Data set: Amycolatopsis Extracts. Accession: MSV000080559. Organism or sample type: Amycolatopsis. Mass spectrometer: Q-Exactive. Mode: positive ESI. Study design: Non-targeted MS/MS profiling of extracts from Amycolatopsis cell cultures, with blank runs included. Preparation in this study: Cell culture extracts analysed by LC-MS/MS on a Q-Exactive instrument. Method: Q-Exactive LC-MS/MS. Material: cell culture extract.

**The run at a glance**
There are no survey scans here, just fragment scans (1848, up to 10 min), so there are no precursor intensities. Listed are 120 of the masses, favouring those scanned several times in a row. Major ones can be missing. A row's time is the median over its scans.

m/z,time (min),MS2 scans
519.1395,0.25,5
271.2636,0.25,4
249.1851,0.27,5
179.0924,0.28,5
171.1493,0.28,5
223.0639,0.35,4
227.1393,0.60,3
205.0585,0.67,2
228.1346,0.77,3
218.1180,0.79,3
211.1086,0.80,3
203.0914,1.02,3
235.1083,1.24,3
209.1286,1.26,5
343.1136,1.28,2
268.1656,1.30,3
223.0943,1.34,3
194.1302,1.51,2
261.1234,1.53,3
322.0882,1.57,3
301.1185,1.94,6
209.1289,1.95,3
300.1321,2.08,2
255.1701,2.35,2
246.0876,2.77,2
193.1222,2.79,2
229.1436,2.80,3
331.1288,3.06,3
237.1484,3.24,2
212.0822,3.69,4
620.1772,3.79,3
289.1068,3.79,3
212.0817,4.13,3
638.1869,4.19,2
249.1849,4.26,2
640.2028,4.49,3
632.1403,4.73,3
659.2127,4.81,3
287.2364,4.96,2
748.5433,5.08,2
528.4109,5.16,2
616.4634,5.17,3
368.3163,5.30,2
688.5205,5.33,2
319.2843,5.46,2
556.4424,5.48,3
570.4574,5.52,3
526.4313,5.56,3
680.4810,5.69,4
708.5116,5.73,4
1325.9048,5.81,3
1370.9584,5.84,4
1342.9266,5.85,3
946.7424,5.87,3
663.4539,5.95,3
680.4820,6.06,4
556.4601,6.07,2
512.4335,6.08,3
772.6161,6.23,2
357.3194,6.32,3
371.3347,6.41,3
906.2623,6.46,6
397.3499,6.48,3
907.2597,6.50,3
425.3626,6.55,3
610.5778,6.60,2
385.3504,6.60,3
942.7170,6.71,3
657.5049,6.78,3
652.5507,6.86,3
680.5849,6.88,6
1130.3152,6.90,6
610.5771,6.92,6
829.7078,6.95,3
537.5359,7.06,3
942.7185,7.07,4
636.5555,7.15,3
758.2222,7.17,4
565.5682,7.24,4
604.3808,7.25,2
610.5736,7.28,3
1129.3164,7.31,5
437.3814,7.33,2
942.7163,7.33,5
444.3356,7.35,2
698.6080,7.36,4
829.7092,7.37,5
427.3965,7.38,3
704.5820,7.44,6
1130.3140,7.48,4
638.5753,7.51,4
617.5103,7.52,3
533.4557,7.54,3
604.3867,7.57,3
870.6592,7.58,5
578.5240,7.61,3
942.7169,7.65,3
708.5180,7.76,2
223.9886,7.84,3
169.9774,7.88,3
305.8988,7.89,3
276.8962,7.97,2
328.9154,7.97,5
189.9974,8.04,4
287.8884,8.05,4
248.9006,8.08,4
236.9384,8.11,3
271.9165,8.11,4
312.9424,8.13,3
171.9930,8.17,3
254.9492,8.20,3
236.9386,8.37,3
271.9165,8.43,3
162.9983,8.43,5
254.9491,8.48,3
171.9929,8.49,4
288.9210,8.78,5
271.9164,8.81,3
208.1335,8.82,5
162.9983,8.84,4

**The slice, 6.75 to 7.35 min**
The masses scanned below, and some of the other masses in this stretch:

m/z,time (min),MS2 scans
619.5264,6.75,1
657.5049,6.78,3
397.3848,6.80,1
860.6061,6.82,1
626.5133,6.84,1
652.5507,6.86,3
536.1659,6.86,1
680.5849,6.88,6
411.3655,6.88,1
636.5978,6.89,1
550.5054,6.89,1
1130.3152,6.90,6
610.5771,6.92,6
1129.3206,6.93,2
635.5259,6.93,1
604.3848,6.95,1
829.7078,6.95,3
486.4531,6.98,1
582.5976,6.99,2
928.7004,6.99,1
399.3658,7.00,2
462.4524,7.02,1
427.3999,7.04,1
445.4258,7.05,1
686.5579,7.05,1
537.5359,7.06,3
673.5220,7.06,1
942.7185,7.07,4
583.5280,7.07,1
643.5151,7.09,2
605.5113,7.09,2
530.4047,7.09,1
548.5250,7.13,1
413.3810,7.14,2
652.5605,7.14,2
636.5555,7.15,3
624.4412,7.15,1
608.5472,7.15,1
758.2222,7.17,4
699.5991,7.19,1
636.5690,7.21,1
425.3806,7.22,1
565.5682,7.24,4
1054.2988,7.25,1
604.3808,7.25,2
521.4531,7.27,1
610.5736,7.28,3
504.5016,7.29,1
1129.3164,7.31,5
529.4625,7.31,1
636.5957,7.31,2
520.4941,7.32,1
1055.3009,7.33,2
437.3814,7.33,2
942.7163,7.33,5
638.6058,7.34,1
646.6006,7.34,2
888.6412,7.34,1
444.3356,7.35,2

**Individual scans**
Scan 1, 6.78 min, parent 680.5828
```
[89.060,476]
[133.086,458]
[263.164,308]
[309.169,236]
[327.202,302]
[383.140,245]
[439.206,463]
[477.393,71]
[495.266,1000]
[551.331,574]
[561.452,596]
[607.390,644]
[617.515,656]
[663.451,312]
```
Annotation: Ion formula probably C41H78NO6+. Some main peaks are unassigned, so the spectrum may be mixed.

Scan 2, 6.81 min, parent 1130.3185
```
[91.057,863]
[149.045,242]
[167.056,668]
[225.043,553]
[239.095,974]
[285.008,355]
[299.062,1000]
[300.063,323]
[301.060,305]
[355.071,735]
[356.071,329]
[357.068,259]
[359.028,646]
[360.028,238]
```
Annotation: Likely siloxane background ion.

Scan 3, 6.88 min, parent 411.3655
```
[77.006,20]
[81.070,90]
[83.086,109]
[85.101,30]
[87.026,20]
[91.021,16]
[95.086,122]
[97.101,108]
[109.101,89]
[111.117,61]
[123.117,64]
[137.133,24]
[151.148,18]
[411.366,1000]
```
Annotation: Ion formula probably C29H47O+. This scan alone may not settle the call.
Chance of each structure for C29H46O [M+H]+:
  stigmast-1,4-dien-3-one, CCC(CCC(C)C1CCC2C3CCC4=CC(=O)C=CC4(C)C3CCC12C)C(C)C (22%)
  something else (78%)
Peak assignments:
  m/z 81.070 C6H9+
  m/z 83.086 C6H11+
  m/z 85.101 C6H13+
  m/z 95.086 C7H11+
  m/z 97.101 C7H13+
  m/z 109.101 C8H13+
  m/z 111.117 C8H15+
  m/z 123.117 C9H15+
  m/z 137.133 C10H17+
  m/z 151.148 C11H19+
  m/z 411.366 precursor

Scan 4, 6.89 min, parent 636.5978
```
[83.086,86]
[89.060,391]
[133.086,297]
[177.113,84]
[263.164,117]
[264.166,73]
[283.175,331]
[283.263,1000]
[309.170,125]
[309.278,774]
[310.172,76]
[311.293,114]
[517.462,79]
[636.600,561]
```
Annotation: Fragments with one fitting formula: 89.060 C4H9O2+, 83.086 C6H11+. Often a marker: 89.060 (polyethylene glycol unit); isomers are possible.

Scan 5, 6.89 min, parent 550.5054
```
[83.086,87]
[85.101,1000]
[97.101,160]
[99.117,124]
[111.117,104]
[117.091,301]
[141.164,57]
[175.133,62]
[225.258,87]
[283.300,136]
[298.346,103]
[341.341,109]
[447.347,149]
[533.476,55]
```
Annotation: Ion C31H68NO6+, likely [M+NH4]+ of C31H64O6; structure open.
Chance of each structure for C31H64O6 [M+NH4]+:
  CCCCCCCCCCCCCCCCOCC(C)OCC(C)OCC(C)OCC(C)OCC(C)O (in silico) (19%)
  something else (81%)
Peak assignments:
  m/z 83.086 C6H11+
  m/z 85.101 C6H13+
  m/z 97.101 C7H13+
  m/z 99.117 C7H15+
  m/z 111.117 C8H15+
  m/z 117.091 C6H13O2+
  m/z 141.164 C10H21+
  m/z 175.133 C9H19O3+
  m/z 225.258 C16H33+
  m/z 283.300 C19H39O+
  m/z 298.346 C20H44N+
  m/z 533.476 C31H65O6+

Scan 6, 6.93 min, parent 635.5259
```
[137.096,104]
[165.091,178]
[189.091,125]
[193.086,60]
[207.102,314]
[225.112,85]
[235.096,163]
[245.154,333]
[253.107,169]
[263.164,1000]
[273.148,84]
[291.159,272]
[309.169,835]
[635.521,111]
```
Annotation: Ion C39H71O6+, likely [M+H]+ of C39H70O6; structure open.
Peak assignments:
  m/z 137.096 C9H13O+
  m/z 165.091 C10H13O2+
  m/z 189.091 C12H13O2+
  m/z 193.086 C11H13O3+
  m/z 207.102 C12H15O3+
  m/z 225.112 C12H17O4+
  m/z 235.096 C13H15O4+
  m/z 245.154 C16H21O2+
  m/z 253.107 C13H17O5+
  m/z 263.164 C16H23O3+
  m/z 273.148 C17H21O3+
  m/z 291.159 C17H23O4+
  m/z 309.169 C17H25O5+
  m/z 635.521 precursor

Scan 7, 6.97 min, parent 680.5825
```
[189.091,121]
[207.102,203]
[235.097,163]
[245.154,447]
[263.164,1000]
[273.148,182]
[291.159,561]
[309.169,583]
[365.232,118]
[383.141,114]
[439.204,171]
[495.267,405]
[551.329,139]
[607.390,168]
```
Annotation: Ranked ion formulas (unconfirmed): C41H78NO6+, score 0.35.

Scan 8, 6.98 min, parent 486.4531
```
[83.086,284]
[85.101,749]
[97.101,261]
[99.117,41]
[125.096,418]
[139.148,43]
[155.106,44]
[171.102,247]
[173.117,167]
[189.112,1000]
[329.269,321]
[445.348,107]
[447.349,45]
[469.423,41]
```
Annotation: Ion C29H60NO4+, likely [M+NH4]+ of C29H56O4; structure open.
Chance of each structure for C29H56O4 [M+NH4]+:
  bis(8-methylnonyl) nonanedioate, CC(C)CCCCCCCOC(=O)CCCCCCCC(=O)OCCCCCCCC(C)C (18%)
  bis(3,7-dimethyloctyl) nonanedioate, CC(C)CCCC(C)CCOC(=O)CCCCCCCC(=O)OCCC(C)CCCC(C)C (8%)
  didecyl nonanedioate, CCCCCCCCCCOC(=O)CCCCCCCC(=O)OCCCCCCCCCC (4%)
  something else (70%)
Peak assignments:
  m/z 83.086 C6H11+
  m/z 85.101 C6H13+
  m/z 97.101 C7H13+
  m/z 99.117 C7H15+
  m/z 125.096 C8H13O+
  m/z 139.148 C10H19+
  m/z 155.106 C9H15O2+
  m/z 171.102 C9H15O3+
  m/z 173.117 C9H17O3+
  m/z 189.112 C9H17O4+
  m/z 329.269 C19H37O4+
  m/z 469.423 C29H57O4+

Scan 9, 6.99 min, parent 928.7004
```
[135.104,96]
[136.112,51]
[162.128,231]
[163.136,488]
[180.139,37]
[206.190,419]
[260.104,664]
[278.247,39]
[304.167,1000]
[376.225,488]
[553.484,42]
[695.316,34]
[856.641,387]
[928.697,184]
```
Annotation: Fragments with one fitting formula: 162.128 C11H16N+, 136.112 C9H14N+.

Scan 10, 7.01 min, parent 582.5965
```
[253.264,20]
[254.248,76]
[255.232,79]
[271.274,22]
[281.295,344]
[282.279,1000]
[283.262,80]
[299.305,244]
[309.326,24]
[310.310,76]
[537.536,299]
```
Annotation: [M+NH4]+ of C36H72N2O2; a weak lead is N-[2-(hexadecanoylamino)ethyl]octadecanamide, CCCCCCCCCCCCCCCCCC(=O)NCCNC(=O)CCCCCCCCCCCCCCC or something close to it.
Peak assignments:
  m/z 254.248 C16H32NO+
  m/z 255.232 C16H31O2+
  m/z 281.295 C18H37N2+
  m/z 282.279 C18H36NO+
  m/z 283.262 C18H35O2+
  m/z 299.305 C18H39N2O+
  m/z 310.310 C20H40NO+
  m/z 537.536 C34H69N2O2+

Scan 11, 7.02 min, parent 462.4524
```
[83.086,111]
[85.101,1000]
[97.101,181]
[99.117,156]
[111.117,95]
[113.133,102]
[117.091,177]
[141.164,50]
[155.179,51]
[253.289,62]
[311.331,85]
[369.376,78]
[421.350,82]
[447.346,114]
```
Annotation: Fragments with one fitting formula: 155.179 C11H23+, 141.164 C10H21+, 113.133 C8H17+, 111.117 C8H15+, 99.117 C7H15+, 97.101 C7H13+, 85.101 C6H13+, 83.086 C6H11+.

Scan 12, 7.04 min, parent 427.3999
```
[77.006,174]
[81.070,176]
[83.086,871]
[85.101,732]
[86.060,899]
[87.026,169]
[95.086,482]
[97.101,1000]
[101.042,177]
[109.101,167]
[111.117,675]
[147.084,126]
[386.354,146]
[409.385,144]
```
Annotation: Fragments with one fitting formula: 111.117 C8H15+, 109.101 C8H13+, 97.101 C7H13+, 95.086 C7H11+, 86.060 C4H8NO+, 85.101 C6H13+, 83.086 C6H11+, 81.070 C6H9+.

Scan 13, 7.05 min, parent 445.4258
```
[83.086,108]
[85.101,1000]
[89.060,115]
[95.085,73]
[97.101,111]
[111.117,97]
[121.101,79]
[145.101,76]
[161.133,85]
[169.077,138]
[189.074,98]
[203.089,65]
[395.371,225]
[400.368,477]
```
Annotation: Neutral losses: C2H7N to 400.368. Fragments with one fitting formula: 161.133 C12H17+, 145.101 C11H13+, 121.101 C9H13+, 111.117 C8H15+, 97.101 C7H13+, 95.085 C7H11+, 89.060 C4H9O2+, 85.101 C6H13+, 83.086 C6H11+. Ranked ion formulas (unconfirmed): C28H53N4+, score 0.48.

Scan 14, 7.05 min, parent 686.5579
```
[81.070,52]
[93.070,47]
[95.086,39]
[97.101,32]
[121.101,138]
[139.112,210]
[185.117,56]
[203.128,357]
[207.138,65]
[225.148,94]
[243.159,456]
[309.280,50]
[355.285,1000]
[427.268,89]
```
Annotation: Ranked ion formulas (unconfirmed): C39H76NO8+, score 0.65. If right, neutral C39H75NO8, [M+H]+. Assuming C39H76NO8+: fragments: 355.285 C21H39O4+, 309.280 C20H37O2+, 243.159 C13H23O4+, 225.148 C13H21O3+, 207.138 C13H19O2+, 203.128 C10H19O4+, 185.117 C10H17O3+, 139.112 C9H15O+, 121.101 C9H13+, 93.070 C7H9+, 81.070 C6H9+.

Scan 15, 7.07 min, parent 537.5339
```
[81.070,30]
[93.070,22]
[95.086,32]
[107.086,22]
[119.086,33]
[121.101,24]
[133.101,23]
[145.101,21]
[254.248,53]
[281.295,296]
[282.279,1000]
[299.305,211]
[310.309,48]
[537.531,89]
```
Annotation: Likely N-[2-(hexadecanoylamino)ethyl]hexadecanamide, CCCCCCCCCCCCCCCC(=O)NCCNC(=O)CCCCCCCCCCCCCCC or a close isomer (C34H68N2O2, [M+H]+).
Peak assignments:
  m/z 254.248 C16H32NO+
  m/z 281.295 C18H37N2+
  m/z 282.279 C18H36NO+
  m/z 299.305 C18H39N2O+
  m/z 310.309 C20H40NO+
  m/z 537.531 precursor

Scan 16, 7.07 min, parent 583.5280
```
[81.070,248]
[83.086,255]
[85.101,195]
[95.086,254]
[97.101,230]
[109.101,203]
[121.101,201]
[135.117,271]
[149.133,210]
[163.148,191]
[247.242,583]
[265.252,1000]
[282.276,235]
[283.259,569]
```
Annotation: Ion C36H71O5+, likely [M+H]+ of C36H70O5; structure open. This scan alone may not settle the call.
Chance of each structure for C36H70O5 [M+H]+:
  12-(12-hydroxyoctadecanoyloxy)octadecanoic acid, CCCCCCC(O)CCCCCCCCCCC(=O)OC(CCCCCC)CCCCCCCCCCC(=O)O (17%)
  12-(7-hydroxyoctadecanoyloxy)octadecanoic acid, CCCCCCCCCCCC(O)CCCCCC(=O)OC(CCCCCC)CCCCCCCCCCC(=O)O (4%)
  8-hydroxyoctadecanoyl 8-hydroxyoctadecanoate, CCCCCCCCCCC(O)CCCCCCC(=O)OC(=O)CCCCCCC(O)CCCCCCCCCC (3%)
  12-hydroxyoctadecanoyl 12-hydroxyoctadecanoate, CCCCCCC(O)CCCCCCCCCCC(=O)OC(=O)CCCCCCCCCCC(O)CCCCCC (3%)
  4-hydroxyoctadecanoyl 4-hydroxyoctadecanoate, CCCCCCCCCCCCCCC(O)CCC(=O)OC(=O)CCC(O)CCCCCCCCCCCCCC (3%)
  something else (70%)
Peak assignments:
  m/z 81.070 C6H9+
  m/z 83.086 C6H11+
  m/z 85.101 C6H13+
  m/z 95.086 C7H11+
  m/z 97.101 C7H13+
  m/z 109.101 C8H13+
  m/z 121.101 C9H13+
  m/z 135.117 C10H15+
  m/z 149.133 C11H17+
  m/z 163.148 C12H19+
  m/z 247.242 C18H31+
  m/z 265.252 C18H33O+

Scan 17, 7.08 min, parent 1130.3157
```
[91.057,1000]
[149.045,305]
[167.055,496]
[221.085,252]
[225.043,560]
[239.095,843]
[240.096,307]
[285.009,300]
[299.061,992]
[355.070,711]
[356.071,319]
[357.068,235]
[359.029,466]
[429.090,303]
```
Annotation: Likely siloxane background ion.

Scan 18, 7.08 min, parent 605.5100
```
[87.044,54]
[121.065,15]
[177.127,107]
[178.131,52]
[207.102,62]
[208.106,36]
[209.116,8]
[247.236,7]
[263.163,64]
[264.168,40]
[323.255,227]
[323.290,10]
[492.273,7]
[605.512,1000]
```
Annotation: Comes out with scan 16, and the two masses fit one molecule, C36H70O5, as [M+H]+ there and [M+Na]+ here. The ion is then C36H70NaO5+.
Peak assignments:
  m/z 87.044 C4H7O2+
  m/z 121.065 C8H9O+
  m/z 177.127 C12H17O+
  m/z 323.255 C18H36NaO3+
  m/z 605.512 precursor

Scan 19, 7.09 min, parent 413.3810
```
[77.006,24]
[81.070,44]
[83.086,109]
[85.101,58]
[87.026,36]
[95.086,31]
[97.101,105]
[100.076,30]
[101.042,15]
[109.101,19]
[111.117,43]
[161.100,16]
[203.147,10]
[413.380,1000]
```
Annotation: Ion formula probably C26H53OS+.
Peak assignments:
  m/z 77.006 C2H5OS+
  m/z 81.070 C6H9+
  m/z 83.086 C6H11+
  m/z 85.101 C6H13+
  m/z 87.026 C4H7S+
  m/z 95.086 C7H11+
  m/z 97.101 C7H13+
  m/z 101.042 C5H9S+
  m/z 109.101 C8H13+
  m/z 111.117 C8H15+
  m/z 161.100 C8H17OS+
  m/z 203.147 C11H23OS+
  m/z 413.380 precursor

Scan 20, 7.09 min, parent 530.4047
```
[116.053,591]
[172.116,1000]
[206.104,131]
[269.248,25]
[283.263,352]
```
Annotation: Ion formula probably C30H60NO2S2+.
Peak assignments:
  m/z 116.053 C5H10NS+
  m/z 172.116 C9H18NS+
  m/z 206.104 C9H20NS2+
  m/z 283.263 C18H35O2+

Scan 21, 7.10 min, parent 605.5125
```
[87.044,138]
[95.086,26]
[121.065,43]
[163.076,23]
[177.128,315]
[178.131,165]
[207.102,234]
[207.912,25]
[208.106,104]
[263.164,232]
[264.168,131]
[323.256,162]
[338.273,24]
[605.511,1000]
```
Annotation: Comes out with scan 16, and together they fit one molecule, C36H70O5, as [M+H]+ there and [M+Na]+ here. So this ion is probably C36H70NaO5+.
Peak assignments:
  m/z 87.044 C4H7O2+
  m/z 95.086 C7H11+
  m/z 121.065 C8H9O+
  m/z 163.076 C10H11O2+
  m/z 177.128 C12H17O+
  m/z 323.256 C18H36NaO3+
  m/z 605.511 precursor

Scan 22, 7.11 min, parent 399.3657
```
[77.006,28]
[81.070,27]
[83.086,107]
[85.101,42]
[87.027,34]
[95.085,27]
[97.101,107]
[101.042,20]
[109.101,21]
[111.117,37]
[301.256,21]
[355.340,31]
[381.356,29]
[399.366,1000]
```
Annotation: Ion formula probably C25H51OS+.
Peak assignments:
  m/z 77.006 C2H5OS+
  m/z 81.070 C6H9+
  m/z 83.086 C6H11+
  m/z 85.101 C6H13+
  m/z 87.027 C4H7S+
  m/z 95.085 C7H11+
  m/z 97.101 C7H13+
  m/z 101.042 C5H9S+
  m/z 109.101 C8H13+
  m/z 111.117 C8H15+
  m/z 301.256 C18H37OS+
  m/z 355.340 C23H47S+
  m/z 381.356 C25H49S+
  m/z 399.366 precursor

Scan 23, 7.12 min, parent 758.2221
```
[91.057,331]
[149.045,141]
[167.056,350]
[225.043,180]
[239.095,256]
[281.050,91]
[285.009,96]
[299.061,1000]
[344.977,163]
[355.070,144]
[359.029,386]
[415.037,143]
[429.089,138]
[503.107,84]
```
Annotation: Likely siloxane background ion.

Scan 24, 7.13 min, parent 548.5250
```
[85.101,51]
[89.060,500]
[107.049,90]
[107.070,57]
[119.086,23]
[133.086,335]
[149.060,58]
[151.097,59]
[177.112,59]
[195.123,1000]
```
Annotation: Ion formula probably C32H70NO5+.
Chance of each structure for C32H66O5 [M+NH4]+:
  CCCCCCCCCCCCCCCCCCCCCCCCOCCOCCOCCOCCO (in silico) (15%)
  something else (85%)
Peak assignments:
  m/z 85.101 C6H13+
  m/z 107.049 C7H7O+
  m/z 107.070 C4H11O3+
  m/z 151.097 C6H15O4+
  m/z 195.123 C8H19O5+

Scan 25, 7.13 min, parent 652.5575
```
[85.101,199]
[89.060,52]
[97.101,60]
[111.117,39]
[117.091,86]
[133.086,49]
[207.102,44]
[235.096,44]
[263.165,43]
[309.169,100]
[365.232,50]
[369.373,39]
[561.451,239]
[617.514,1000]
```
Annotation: Fragments with one fitting formula: 97.101 C7H13+, 89.060 C4H9O2+, 85.101 C6H13+.

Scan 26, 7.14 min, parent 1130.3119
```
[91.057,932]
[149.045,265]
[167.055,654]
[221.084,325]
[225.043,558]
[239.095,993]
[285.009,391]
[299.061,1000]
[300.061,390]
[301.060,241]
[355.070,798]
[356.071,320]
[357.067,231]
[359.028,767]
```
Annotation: Likely siloxane background ion.

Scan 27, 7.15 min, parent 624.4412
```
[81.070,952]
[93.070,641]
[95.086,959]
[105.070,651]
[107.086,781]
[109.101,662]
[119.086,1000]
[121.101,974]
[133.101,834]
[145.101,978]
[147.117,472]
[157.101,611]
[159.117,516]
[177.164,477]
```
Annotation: Ion formula probably C42H58NO3+.
Peak assignments:
  m/z 81.070 C6H9+
  m/z 93.070 C7H9+
  m/z 95.086 C7H11+
  m/z 105.070 C8H9+
  m/z 107.086 C8H11+
  m/z 109.101 C8H13+
  m/z 119.086 C9H11+
  m/z 121.101 C9H13+
  m/z 133.101 C10H13+
  m/z 145.101 C11H13+
  m/z 147.117 C11H15+
  m/z 157.101 C12H13+
  m/z 159.117 C12H15+
  m/z 177.164 C13H21+

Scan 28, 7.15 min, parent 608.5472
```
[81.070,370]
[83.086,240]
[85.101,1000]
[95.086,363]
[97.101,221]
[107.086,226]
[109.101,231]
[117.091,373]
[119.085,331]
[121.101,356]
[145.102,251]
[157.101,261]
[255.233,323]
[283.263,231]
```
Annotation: Ion C34H74NO7+, likely [M+NH4]+ of C34H70O7; structure open. This scan alone may not settle the call.
Chance of each structure for C34H70O7 [M+NH4]+:
  CCCCCCCCCCCCCCCCOCC(C)OCC(C)OCC(C)OCC(C)OCC(C)OCC(C)O (in silico) (17%)
  something else (83%)
Peak assignments:
  m/z 81.070 C6H9+
  m/z 83.086 C6H11+
  m/z 85.101 C6H13+
  m/z 95.086 C7H11+
  m/z 97.101 C7H13+
  m/z 107.086 C8H11+
  m/z 109.101 C8H13+
  m/z 117.091 C6H13O2+
  m/z 119.085 C9H11+
  m/z 121.101 C9H13+
  m/z 145.102 C11H13+
  m/z 157.101 C12H13+
  m/z 255.233 C16H31O2+
  m/z 283.263 C18H35O2+

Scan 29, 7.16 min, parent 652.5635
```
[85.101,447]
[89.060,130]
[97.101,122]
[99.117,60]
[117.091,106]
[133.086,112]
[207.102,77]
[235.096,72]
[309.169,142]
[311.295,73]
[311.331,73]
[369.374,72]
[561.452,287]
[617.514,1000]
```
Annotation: Fragments with one fitting formula: 99.117 C7H15+, 97.101 C7H13+, 89.060 C4H9O2+, 85.101 C6H13+.

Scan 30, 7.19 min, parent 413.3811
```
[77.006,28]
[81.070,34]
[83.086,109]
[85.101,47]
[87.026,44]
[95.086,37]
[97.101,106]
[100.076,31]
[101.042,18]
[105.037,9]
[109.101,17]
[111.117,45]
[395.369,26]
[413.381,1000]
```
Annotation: Ion formula probably C26H53OS+.
Peak assignments:
  m/z 77.006 C2H5OS+
  m/z 81.070 C6H9+
  m/z 83.086 C6H11+
  m/z 85.101 C6H13+
  m/z 87.026 C4H7S+
  m/z 95.086 C7H11+
  m/z 97.101 C7H13+
  m/z 101.042 C5H9S+
  m/z 105.037 C4H9OS+
  m/z 109.101 C8H13+
  m/z 111.117 C8H15+
  m/z 395.369 C26H51S+
  m/z 413.381 precursor

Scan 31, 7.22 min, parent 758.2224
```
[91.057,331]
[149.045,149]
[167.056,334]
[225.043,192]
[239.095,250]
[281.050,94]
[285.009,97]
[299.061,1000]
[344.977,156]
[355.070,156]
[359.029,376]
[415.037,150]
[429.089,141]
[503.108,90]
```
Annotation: Likely siloxane background ion.

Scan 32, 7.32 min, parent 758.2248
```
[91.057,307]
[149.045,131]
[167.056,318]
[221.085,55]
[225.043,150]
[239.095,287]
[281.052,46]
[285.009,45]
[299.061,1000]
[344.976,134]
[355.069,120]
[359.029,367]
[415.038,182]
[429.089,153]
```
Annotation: Likely siloxane background ion.

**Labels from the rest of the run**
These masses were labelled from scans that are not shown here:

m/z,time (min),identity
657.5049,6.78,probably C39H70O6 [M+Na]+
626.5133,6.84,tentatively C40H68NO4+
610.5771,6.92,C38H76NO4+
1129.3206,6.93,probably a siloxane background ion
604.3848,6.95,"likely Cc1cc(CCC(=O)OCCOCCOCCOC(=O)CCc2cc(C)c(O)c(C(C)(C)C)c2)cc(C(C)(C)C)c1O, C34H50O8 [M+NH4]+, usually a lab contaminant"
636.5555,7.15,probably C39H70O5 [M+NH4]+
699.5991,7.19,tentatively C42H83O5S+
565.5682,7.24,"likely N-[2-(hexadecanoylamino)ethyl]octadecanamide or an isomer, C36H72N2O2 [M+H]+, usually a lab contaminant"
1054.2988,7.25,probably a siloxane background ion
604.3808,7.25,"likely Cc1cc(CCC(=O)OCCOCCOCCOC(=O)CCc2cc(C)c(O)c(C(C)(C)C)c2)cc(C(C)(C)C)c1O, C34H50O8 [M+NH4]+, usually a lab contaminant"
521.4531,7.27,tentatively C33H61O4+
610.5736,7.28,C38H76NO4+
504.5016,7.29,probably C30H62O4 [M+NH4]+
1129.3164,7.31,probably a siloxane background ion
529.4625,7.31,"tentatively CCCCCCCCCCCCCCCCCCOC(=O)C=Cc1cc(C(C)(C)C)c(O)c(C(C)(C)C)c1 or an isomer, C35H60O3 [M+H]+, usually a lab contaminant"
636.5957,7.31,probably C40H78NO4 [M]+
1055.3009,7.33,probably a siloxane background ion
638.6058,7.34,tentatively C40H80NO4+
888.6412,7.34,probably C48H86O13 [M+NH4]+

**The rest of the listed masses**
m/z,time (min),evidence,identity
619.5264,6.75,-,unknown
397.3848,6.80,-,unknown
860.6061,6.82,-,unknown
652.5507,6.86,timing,probably [M+NH4]+ of the molecule that gives 635.5259 (C39H70O6)
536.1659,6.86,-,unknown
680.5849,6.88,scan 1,tentatively C41H78NO6+ (the spectrum may be mixed)
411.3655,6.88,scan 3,tentatively C29H47O+
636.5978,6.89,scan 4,unknown
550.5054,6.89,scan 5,probably C31H64O6 [M+NH4]+
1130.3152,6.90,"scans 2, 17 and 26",probably a siloxane background ion
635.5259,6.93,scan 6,probably C39H70O6 [M+H]+
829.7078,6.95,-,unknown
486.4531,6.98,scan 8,probably C29H56O4 [M+NH4]+
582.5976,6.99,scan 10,"tentatively N-[2-(hexadecanoylamino)ethyl]octadecanamide or an isomer, C36H72N2O2 [M+NH4]+, usually a lab contaminant"
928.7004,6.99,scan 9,unknown
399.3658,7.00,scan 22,tentatively C25H51OS+
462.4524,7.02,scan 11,unknown
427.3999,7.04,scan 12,unknown
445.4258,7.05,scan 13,unknown
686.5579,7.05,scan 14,unknown
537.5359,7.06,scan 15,"likely N-[2-(hexadecanoylamino)ethyl]hexadecanamide or an isomer, C34H68N2O2 [M+H]+, usually a lab contaminant"
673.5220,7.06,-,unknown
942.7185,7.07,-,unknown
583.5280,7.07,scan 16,probably C36H70O5 [M+H]+
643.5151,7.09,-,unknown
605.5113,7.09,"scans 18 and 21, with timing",probably [M+Na]+ of the molecule that gives 583.5280 (C36H70O5)
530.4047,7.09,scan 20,tentatively C30H60NO2S2+
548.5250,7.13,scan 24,tentatively C32H70NO5+
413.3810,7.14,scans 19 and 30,tentatively C26H53OS+
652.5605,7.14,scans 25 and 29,unknown
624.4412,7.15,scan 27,tentatively C42H58NO3+
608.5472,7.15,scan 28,probably C34H70O7 [M+NH4]+
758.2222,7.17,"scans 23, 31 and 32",probably a siloxane background ion
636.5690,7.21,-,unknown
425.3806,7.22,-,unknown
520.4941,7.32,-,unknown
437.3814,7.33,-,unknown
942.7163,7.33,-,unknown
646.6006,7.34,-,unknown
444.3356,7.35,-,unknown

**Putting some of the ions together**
- At 6.93 min, 2 masses probably come from one molecule, C39H70O6: 635.5259 [M+H]+ and 652.5507 [M+NH4]+.
- At 7.07 min, 2 masses probably come from one molecule, C36H70O5: 583.5280 [M+H]+ and 605.5113 [M+Na]+.